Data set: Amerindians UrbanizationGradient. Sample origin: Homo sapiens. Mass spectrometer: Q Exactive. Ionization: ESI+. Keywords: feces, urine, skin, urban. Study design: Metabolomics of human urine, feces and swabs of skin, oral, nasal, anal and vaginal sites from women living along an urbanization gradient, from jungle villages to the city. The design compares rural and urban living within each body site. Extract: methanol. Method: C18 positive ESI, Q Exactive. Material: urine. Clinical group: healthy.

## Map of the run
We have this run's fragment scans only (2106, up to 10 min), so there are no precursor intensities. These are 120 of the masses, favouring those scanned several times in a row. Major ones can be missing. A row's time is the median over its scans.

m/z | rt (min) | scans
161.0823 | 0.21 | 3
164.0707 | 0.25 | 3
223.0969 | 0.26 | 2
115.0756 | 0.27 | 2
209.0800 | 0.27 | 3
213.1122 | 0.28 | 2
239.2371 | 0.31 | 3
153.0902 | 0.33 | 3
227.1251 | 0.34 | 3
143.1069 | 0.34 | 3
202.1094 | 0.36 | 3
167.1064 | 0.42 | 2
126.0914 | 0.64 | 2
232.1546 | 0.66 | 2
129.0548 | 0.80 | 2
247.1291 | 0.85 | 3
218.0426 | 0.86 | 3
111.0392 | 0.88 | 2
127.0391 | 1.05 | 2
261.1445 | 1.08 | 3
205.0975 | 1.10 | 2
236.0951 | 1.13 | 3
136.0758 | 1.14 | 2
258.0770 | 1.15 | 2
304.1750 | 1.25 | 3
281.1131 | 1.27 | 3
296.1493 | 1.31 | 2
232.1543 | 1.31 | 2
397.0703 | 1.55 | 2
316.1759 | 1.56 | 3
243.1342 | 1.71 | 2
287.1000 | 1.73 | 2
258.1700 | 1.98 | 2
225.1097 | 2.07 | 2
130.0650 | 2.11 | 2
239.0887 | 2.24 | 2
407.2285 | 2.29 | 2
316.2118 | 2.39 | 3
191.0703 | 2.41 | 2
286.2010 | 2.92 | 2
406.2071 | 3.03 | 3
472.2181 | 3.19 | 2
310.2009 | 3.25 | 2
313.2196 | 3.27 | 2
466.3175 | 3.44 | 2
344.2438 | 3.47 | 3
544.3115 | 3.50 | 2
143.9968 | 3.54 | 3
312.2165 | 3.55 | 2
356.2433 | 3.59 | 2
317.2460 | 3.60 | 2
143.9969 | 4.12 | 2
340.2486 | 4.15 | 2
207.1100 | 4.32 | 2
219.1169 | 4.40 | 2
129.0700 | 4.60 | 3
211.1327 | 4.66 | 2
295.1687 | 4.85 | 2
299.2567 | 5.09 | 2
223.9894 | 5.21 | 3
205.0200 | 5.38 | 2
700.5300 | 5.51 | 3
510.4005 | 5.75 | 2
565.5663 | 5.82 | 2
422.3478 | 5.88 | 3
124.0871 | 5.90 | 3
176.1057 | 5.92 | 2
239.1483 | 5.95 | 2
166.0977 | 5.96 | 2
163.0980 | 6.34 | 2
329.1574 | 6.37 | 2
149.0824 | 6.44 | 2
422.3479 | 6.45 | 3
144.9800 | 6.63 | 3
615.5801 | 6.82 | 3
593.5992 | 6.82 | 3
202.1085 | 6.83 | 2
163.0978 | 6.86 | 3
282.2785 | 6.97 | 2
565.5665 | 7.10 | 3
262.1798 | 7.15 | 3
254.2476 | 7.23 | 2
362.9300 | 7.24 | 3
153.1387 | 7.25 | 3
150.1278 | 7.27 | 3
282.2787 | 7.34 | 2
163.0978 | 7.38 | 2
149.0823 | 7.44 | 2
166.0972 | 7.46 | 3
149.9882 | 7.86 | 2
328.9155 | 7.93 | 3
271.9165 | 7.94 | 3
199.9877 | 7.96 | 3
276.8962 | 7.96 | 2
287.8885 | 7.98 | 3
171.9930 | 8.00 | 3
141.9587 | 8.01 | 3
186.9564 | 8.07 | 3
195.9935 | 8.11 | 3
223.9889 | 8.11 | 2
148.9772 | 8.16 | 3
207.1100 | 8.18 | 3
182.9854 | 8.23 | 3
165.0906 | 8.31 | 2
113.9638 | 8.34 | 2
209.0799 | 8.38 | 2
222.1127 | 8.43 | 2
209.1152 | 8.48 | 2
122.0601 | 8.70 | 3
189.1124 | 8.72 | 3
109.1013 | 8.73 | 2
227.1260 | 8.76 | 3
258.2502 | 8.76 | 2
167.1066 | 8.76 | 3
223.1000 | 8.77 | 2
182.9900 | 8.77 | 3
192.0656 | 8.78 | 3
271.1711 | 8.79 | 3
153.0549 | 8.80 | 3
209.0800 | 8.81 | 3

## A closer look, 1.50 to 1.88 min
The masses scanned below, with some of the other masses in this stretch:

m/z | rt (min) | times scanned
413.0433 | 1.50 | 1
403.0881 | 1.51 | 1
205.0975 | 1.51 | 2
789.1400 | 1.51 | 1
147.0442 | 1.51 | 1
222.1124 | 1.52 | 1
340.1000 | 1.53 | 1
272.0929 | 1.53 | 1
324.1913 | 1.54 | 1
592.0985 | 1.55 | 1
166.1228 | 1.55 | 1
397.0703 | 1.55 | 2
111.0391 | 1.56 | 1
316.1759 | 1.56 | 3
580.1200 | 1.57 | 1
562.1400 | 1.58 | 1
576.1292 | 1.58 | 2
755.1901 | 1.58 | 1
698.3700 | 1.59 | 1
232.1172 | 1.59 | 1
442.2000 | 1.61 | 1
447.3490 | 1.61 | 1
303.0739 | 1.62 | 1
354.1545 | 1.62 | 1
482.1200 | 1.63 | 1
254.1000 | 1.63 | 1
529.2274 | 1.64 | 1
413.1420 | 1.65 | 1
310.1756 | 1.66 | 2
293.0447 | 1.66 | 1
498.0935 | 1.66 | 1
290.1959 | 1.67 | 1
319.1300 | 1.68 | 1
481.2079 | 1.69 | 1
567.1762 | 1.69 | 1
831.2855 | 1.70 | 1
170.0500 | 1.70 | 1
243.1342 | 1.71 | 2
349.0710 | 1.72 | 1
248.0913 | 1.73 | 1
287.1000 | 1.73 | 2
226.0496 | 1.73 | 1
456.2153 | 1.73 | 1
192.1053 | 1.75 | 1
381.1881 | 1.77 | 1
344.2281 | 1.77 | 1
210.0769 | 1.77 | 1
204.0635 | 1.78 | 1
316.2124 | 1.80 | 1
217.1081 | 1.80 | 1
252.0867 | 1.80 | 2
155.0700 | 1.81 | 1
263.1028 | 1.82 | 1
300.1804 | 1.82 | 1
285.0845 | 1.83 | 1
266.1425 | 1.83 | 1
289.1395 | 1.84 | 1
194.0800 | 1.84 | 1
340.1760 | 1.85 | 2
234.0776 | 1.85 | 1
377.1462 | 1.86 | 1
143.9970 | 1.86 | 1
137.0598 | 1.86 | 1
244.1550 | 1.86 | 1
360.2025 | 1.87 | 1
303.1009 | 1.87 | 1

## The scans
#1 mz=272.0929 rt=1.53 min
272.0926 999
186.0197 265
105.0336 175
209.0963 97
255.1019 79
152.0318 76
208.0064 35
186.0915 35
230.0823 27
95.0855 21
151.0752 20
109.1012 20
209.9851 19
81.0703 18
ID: C10H19NNaO4S+; most likely C10H19NO4S as [M+Na]+. No structure assigned. Likely class: Carboxylic acids and derivatives.
Assigned peaks:
- m/z 81.0703 C6H9+
- m/z 95.0855 C7H11+
- m/z 105.0336 C7H5O+
- m/z 109.1012 C8H13+
- m/z 151.0752 C9H11O2+
- m/z 152.0318 C5H7NNaO3+
- m/z 186.0197 C5H9NNaO3S+
- m/z 230.0823 C8H17NNaO3S+
- m/z 272.0926 C10H19NNaO4S+ precursor

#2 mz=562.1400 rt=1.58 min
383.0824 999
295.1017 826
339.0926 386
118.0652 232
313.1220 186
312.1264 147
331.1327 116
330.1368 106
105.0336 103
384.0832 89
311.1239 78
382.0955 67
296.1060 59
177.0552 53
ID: By mass alone: 118.0652 C8H8N+.

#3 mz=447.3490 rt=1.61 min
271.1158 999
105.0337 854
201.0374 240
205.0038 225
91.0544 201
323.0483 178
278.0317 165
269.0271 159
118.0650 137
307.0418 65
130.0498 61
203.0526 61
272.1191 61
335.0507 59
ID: By mass alone: 130.0498 C5H8NO3+, 118.0650 C8H8N+, 91.0544 C7H7+.

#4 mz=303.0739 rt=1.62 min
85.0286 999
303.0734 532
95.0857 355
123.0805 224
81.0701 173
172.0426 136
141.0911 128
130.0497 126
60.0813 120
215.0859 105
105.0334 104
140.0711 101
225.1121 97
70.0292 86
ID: Tentatively Phenylacetylglutamine, NC(=O)CCC(NC(=O)Cc1ccccc1)C(=O)O (C13H16N2O4, [M+K]+). This ion alone may not settle the call.
Assigned peaks:
- m/z 60.0813 C3H10N+
- m/z 70.0292 C3H4NO+
- m/z 81.0701 C6H9+
- m/z 85.0286 C4H5O2+
- m/z 95.0857 C7H11+
- m/z 105.0334 C7H5O+
- m/z 123.0805 C8H11O+
- m/z 130.0497 C5H8NO3+
- m/z 140.0711 C7H10NO2+
- m/z 141.0911 C8H13O2+
- m/z 303.0734 C13H16KN2O4+ precursor

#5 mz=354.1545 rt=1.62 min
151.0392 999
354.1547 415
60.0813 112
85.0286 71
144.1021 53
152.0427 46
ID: C17H24NO7+; most likely C17H23NO7 as [M+H]+. No structure assigned.
Possible structures for C17H23NO7 [M+H]+ (probability):
- COc1cc(C(=O)CC(=O)OC(CC(=O)[O-])C[N+](C)(C)C)ccc1O (in silico): 0.19
- something else: 0.81
Assigned peaks:
- m/z 60.0813 C3H10N+
- m/z 85.0286 C4H5O2+
- m/z 144.1021 C7H14NO2+
- m/z 151.0392 C8H7O3+
- m/z 354.1547 C17H24NO7+ precursor

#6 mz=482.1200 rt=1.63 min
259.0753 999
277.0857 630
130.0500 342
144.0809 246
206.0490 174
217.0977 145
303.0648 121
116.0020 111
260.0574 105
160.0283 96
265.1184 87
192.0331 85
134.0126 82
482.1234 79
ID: By mass alone: 144.0809 C10H10N+, 130.0500 C5H8NO3+.

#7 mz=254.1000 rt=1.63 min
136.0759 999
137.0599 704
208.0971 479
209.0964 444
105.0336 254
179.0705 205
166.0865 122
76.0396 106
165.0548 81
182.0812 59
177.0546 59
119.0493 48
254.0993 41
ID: Ion formula probably C10H17NNaO5+. This ion alone may not settle the call.
Assigned peaks:
- m/z 76.0396 C2H6NO2+
- m/z 105.0336 C7H5O+
- m/z 119.0493 C8H7O+
- m/z 136.0759 C8H10NO+
- m/z 137.0599 C8H9O2+
- m/z 165.0548 C9H9O3+
- m/z 166.0865 C9H12NO2+
- m/z 177.0546 C10H9O3+
- m/z 179.0705 C10H11O3+
- m/z 182.0812 C9H12NO3+
- m/z 254.0993 C10H17NNaO5+ precursor

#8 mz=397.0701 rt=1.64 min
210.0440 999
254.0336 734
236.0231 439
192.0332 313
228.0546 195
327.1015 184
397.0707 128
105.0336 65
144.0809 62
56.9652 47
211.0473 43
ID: Ranked ion formulas (unconfirmed): C16H17N2O8S+ 0.56. Top candidate: [M+H]+ of C16H16N2O8S. Assuming C16H17N2O8S+: peaks explained: 254.0336 C7H12NO7S+, 236.0231 C7H10NO6S+, 210.0440 C6H12NO5S+, 192.0332 C6H10NO4S+, 144.0809 C10H10N+, 105.0336 C7H5O+.

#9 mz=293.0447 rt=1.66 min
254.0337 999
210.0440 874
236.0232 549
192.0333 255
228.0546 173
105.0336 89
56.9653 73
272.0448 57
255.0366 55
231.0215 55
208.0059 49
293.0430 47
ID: Reads as calcium adduct ion (CaC11H13N2O5+).

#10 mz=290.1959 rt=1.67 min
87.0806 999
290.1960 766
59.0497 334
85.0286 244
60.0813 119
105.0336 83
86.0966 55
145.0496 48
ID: Tentatively the lipid CAR 7:0;O (C14H27NO5, [M+H]+). This scan alone may not settle the call.
Assigned peaks:
- m/z 59.0497 C3H7O+
- m/z 60.0813 C3H10N+
- m/z 85.0286 C4H5O2+
- m/z 86.0966 C5H12N+
- m/z 87.0806 C5H11O+
- m/z 105.0336 C7H5O+
- m/z 145.0496 C6H9O4+
- m/z 290.1960 C14H28NO5+ precursor

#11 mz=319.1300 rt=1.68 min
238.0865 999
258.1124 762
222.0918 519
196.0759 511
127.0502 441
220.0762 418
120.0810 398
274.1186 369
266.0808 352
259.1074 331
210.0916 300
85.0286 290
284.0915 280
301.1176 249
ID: The ion is C16H19N2O5+.
Assigned peaks:
- m/z 85.0286 C4H5O2+
- m/z 120.0810 C8H10N+
- m/z 127.0502 C5H7N2O2+
- m/z 196.0759 C13H10NO+
- m/z 210.0916 C14H12NO+
- m/z 220.0762 C15H10NO+
- m/z 222.0918 C15H12NO+
- m/z 238.0865 C15H12NO2+
- m/z 258.1124 C15H16NO3+
- m/z 259.1074 C14H15N2O3+
- m/z 266.0808 C16H12NO3+
- m/z 284.0915 C16H14NO4+
- m/z 301.1176 C16H17N2O4+

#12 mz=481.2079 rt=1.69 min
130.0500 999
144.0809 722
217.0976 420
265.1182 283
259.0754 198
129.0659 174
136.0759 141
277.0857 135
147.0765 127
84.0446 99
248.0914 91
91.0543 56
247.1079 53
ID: By mass alone: 147.0765 C5H11N2O3+, 144.0809 C10H10N+, 130.0500 C5H8NO3+, 129.0659 C5H9N2O2+, 91.0543 C7H7+, 84.0446 C4H6NO+. Ranked ion formulas (unconfirmed): C25H29N4O6+ 0.12.

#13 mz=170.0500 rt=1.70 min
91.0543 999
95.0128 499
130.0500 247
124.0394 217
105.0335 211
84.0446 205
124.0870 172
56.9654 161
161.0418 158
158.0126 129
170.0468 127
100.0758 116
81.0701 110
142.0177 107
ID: Losses from the precursor: C2H4 to 142.0177. By mass alone: 91.0543 C7H7+, 81.0701 C6H9+.

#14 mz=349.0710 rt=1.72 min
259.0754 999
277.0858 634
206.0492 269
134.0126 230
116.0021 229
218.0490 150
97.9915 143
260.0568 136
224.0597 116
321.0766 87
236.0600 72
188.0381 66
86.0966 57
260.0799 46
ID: Reads as calcium adduct ion (CaC14H17N2O6+).

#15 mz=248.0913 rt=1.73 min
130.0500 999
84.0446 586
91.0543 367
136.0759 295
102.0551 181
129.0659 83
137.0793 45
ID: Tentatively N-Phenylacetylglutamic acid, O=C(O)CCC(NC(=O)Cc1ccccc1)C(=O)O or a related isomer (C13H15NO5, [M+H-H2O]+).
Possible structures for C13H15NO5 [M+H-H2O]+ (probability):
- N-Phenylacetylglutamic acid, O=C(O)CCC(NC(=O)Cc1ccccc1)C(=O)O: 0.45
- something else: 0.55
Assigned peaks:
- m/z 84.0446 C4H6NO+
- m/z 91.0543 C7H7+
- m/z 102.0551 C4H8NO2+
- m/z 130.0500 C5H8NO3+
- m/z 136.0759 C8H10NO+

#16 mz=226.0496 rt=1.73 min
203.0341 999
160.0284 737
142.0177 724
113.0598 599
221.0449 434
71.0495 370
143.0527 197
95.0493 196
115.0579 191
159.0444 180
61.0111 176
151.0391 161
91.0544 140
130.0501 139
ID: By mass alone: 130.0501 C5H8NO3+, 91.0544 C7H7+, 71.0495 C4H7O+.

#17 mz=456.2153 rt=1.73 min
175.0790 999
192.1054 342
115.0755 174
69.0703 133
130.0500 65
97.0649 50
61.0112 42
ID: By mass alone: 130.0500 C5H8NO3+, 69.0703 C5H9+. Ranked ion formulas (unconfirmed): C21H34N3O6S+ 0.14.

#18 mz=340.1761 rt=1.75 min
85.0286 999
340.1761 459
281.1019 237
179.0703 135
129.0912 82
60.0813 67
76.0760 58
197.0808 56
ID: The ion is C17H26NO6+. Likely class: Fatty Acyls.
Assigned peaks:
- m/z 60.0813 C3H10N+
- m/z 76.0760 C3H10NO+
- m/z 85.0286 C4H5O2+
- m/z 129.0912 C7H13O2+
- m/z 179.0703 C10H11O3+
- m/z 197.0808 C10H13O4+
- m/z 281.1019 C14H17O6+
- m/z 340.1761 C17H26NO6+ precursor

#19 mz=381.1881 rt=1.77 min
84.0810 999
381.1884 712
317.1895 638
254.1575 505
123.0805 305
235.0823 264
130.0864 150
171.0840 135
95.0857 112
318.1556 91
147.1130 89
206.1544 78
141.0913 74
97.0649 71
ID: By mass alone: 147.1130 C6H15N2O2+, 141.0913 C8H13O2+, 95.0857 C7H11+, 84.0810 C5H10N+. Ranked ion formulas (unconfirmed): C16H33N2O4S2+ 0.36.

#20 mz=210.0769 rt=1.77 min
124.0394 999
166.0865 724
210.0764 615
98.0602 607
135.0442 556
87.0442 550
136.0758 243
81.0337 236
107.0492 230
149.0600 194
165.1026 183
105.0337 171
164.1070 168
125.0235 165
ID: Ion formula probably C10H12NO4+.
Assigned peaks:
- m/z 81.0337 C5H5O+
- m/z 87.0442 C4H7O2+
- m/z 98.0602 C5H8NO+
- m/z 105.0337 C7H5O+
- m/z 107.0492 C7H7O+
- m/z 124.0394 C6H6NO2+
- m/z 125.0235 C6H5O3+
- m/z 135.0442 C8H7O2+
- m/z 136.0758 C8H10NO+
- m/z 149.0600 C9H9O2+
- m/z 166.0865 C9H12NO2+
- m/z 210.0764 C10H12NO4+ precursor

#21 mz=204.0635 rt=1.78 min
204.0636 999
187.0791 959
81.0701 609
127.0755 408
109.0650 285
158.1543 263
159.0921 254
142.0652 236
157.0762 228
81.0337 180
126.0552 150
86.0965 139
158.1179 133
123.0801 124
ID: Ion formula probably C9H11NNaO3+. This ion alone may not settle the call.

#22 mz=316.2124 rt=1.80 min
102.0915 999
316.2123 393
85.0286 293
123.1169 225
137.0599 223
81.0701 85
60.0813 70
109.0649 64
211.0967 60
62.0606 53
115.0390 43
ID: C16H30NO5+; most likely C16H29NO5 as [M+H]+. No structure assigned.
Possible structures for C16H29NO5 [M+H]+ (probability):
- CC1(C)CC(OC(=O)CCCC(=O)O)CC(C)(C)N1CCO (in silico): 0.05
- COC(=O)CCC(=O)OCCN1C(C)(C)CC(O)CC1(C)C: 0.03
- COC(=O)CCC(=O)OC1CC(C)(C)N(CCO)C(C)(C)C1 (in silico): 0.03
- something else: 0.89
Assigned peaks:
- m/z 60.0813 C3H10N+
- m/z 62.0606 C2H8NO+
- m/z 81.0701 C6H9+
- m/z 85.0286 C4H5O2+
- m/z 102.0915 C5H12NO+
- m/z 109.0649 C7H9O+
- m/z 115.0390 C5H7O3+
- m/z 123.1169 C9H15+
- m/z 137.0599 C8H9O2+
- m/z 316.2123 C16H30NO5+ precursor

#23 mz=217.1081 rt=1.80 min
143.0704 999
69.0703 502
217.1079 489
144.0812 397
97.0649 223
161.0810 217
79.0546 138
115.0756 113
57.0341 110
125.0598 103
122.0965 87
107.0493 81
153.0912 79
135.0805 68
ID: Ion formula probably C10H17O5+.
Assigned peaks:
- m/z 57.0341 C3H5O+
- m/z 69.0703 C5H9+
- m/z 79.0546 C6H7+
- m/z 97.0649 C6H9O+
- m/z 107.0493 C7H7O+
- m/z 115.0756 C6H11O2+
- m/z 125.0598 C7H9O2+
- m/z 135.0805 C9H11O+
- m/z 143.0704 C7H11O3+
- m/z 153.0912 C9H13O2+
- m/z 161.0810 C7H13O4+
- m/z 217.1079 C10H17O5+ precursor

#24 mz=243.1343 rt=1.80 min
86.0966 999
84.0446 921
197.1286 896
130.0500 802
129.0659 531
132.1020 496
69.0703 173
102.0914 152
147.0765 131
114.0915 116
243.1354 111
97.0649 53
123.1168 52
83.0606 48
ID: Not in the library, but it fragments like a known compound (CCCCCC(=O)NC(CCC(N)=O)C(=O)O) offset by -2.0157 = -H2. So [M+H]+ of C11H18N2O4. The scaffold is a hypothesis.
Assigned peaks:
- m/z 69.0703 C5H9+
- m/z 83.0606 C4H7N2+
- m/z 84.0446 C4H6NO+
- m/z 86.0966 C5H12N+
- m/z 97.0649 C6H9O+
- m/z 114.0915 C6H12NO+
- m/z 129.0659 C5H9N2O2+
- m/z 130.0500 C5H8NO3+
- m/z 132.1020 C6H14NO2+
- m/z 147.0765 C5H11N2O3+
- m/z 197.1286 C10H17N2O2+
- m/z 243.1354 C11H19N2O4+ precursor

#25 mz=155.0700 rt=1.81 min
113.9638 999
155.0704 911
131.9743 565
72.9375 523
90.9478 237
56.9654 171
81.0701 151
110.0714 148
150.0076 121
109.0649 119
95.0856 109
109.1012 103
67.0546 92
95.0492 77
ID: The ion is C8H11O3+. Some main peaks are unassigned, so the spectrum may be mixed.

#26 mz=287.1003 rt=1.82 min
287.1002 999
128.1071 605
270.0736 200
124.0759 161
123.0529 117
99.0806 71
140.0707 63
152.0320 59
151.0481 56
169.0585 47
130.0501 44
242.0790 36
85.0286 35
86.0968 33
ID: Tentatively Phenylacetylglutamine, NC(=O)CCC(NC(=O)Cc1ccccc1)C(=O)O (C13H16N2O4, [M+Na]+). Likely class: Carboxylic acids and derivatives.
Possible structures for C13H16N2O4 [M+Na]+ (probability):
- Phenylacetylglutamine, NC(=O)CCC(NC(=O)Cc1ccccc1)C(=O)O: 0.51
- something else: 0.49
Assigned peaks:
- m/z 85.0286 C4H5O2+
- m/z 86.0968 C5H12N+
- m/z 99.0806 C6H11O+
- m/z 123.0529 C4H8N2NaO+
- m/z 124.0759 C7H10NO+
- m/z 128.1071 C7H14NO+
- m/z 130.0501 C5H8NO3+
- m/z 140.0707 C7H10NO2+
- m/z 151.0481 C5H8N2NaO2+
- m/z 152.0320 C5H7NNaO3+
- m/z 169.0585 C5H10N2NaO3+
- m/z 242.0790 C12H13NNaO3+
- m/z 270.0736 C13H13NNaO4+
- m/z 287.1002 C13H16N2NaO4+ precursor

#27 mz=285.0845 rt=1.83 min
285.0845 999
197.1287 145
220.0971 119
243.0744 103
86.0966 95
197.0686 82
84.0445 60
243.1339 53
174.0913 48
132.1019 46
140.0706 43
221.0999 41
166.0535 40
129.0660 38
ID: C13H14N2NaO4+; most likely C13H14N2O4 as [M+Na]+. No structure assigned. Likely class: Indoles and derivatives. This ion alone may not settle the call.
Assigned peaks:
- m/z 84.0445 C4H6NO+
- m/z 129.0660 C5H9N2O2+
- m/z 140.0706 C7H10NO2+
- m/z 166.0535 C11H6N2+•
- m/z 174.0913 C11H12NO+
- m/z 197.0686 C10H10N2NaO+
- m/z 220.0971 C12H14NO3+
- m/z 243.0744 C11H12N2NaO3+
- m/z 285.0845 C13H14N2NaO4+ precursor

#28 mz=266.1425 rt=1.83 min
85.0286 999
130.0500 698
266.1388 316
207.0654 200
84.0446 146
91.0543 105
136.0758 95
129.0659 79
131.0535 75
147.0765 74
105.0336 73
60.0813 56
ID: Ranked ion formulas (unconfirmed): C11H24NO4S+ 0.54. Assuming C11H24NO4S+: peaks explained: 136.0758 C8H10NO+, 130.0500 C5H8NO3+, 105.0336 C7H5O+, 91.0543 C7H7+, 85.0286 C4H5O2+, 84.0446 C4H6NO+, 60.0813 C3H10N+.

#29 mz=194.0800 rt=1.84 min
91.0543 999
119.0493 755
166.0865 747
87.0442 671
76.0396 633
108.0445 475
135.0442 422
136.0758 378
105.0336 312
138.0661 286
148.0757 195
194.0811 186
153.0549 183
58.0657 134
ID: C10H12NO3+; most likely C10H11NO3 as [M+H]+. No structure assigned.
Possible structures for C10H11NO3 [M+H]+ (probability):
- Phenylacetylglycine, O=C(O)CNC(=O)Cc1ccccc1: 0.27
- something else: 0.73
Assigned peaks:
- m/z 58.0657 C3H8N+
- m/z 76.0396 C2H6NO2+
- m/z 87.0442 C4H7O2+
- m/z 91.0543 C7H7+
- m/z 105.0336 C7H5O+
- m/z 108.0445 C6H6NO+
- m/z 119.0493 C8H7O+
- m/z 135.0442 C8H7O2+
- m/z 136.0758 C8H10NO+
- m/z 148.0757 C9H10NO+
- m/z 153.0549 C8H9O3+
- m/z 166.0865 C9H12NO2+
- m/z 194.0811 C10H12NO3+ precursor

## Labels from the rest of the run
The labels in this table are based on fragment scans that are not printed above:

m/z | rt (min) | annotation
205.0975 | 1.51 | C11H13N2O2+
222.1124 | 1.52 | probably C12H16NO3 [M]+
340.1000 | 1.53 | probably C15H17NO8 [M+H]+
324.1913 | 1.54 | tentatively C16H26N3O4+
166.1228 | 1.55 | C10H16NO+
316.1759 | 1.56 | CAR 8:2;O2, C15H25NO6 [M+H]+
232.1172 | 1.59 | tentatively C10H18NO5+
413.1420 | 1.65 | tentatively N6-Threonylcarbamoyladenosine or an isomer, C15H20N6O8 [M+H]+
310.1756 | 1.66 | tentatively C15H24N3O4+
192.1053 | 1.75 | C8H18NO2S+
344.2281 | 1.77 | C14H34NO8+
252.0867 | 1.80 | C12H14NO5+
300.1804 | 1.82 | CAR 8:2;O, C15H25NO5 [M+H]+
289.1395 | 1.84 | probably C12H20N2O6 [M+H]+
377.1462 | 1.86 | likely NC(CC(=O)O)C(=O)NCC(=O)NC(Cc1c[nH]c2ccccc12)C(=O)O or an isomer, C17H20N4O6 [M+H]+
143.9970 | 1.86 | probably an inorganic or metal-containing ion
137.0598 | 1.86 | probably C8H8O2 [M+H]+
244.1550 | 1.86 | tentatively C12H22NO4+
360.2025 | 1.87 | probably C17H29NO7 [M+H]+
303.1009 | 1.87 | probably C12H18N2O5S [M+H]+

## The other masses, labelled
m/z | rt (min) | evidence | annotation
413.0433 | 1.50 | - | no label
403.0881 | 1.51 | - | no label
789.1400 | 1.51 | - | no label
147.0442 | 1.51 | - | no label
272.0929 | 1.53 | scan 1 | probably C10H19NO4S [M+Na]+
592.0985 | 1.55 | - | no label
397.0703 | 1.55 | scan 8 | no label
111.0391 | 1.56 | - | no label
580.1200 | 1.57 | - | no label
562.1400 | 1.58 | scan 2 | no label
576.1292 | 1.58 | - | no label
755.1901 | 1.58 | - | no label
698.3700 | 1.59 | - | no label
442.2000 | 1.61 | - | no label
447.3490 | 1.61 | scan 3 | no label
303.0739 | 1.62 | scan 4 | tentatively Phenylacetylglutamine, C13H16N2O4 [M+K]+
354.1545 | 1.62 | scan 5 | probably C17H23NO7 [M+H]+
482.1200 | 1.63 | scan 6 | no label
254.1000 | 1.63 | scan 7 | tentatively C10H17NNaO5+
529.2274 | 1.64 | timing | probably [2M+H]+ of the molecule that gives 303.0739 (tentatively Phenylacetylglutamine)
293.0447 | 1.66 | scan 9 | probably a calcium adduct ion
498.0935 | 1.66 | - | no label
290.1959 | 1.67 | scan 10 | tentatively CAR 7:0;O, C14H27NO5 [M+H]+
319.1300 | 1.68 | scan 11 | C16H19N2O5+
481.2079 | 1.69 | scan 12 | no label
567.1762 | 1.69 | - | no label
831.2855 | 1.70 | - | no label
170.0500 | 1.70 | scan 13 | no label
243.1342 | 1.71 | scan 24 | probably C11H18N2O4 [M+H]+
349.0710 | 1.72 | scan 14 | probably a calcium adduct ion
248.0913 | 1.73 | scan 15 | tentatively N-Phenylacetylglutamic acid or an isomer, C13H15NO5 [M+H-H2O]+
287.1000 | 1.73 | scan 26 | tentatively Phenylacetylglutamine, C13H16N2O4 [M+Na]+
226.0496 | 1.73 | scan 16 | no label
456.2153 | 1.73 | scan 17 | no label
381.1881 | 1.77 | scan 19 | no label
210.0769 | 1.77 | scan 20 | tentatively C10H12NO4+
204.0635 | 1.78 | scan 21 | tentatively C9H11NNaO3+
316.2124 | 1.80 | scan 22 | probably C16H29NO5 [M+H]+
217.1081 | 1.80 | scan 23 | tentatively C10H17O5+
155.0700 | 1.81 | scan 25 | probably C8H11O3+ (the spectrum may be mixed)
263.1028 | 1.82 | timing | probably [M+H]+ of the molecule that gives 285.0845 (C13H14N2O4)
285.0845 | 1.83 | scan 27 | probably C13H14N2O4 [M+Na]+
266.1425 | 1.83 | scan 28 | no label
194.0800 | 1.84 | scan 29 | probably C10H11NO3 [M+H]+
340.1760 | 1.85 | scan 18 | C17H26NO6+
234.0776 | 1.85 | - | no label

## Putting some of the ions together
- At 1.62 min, 2 masses probably come from one molecule, tentatively Phenylacetylglutamine (C13H16N2O4): 303.0739 [M+K]+ and 529.2274 [2M+H]+.
- At 1.83 min, 2 masses probably come from one molecule, C13H14N2O4: 285.0845 [M+Na]+ and 263.1028 [M+H]+.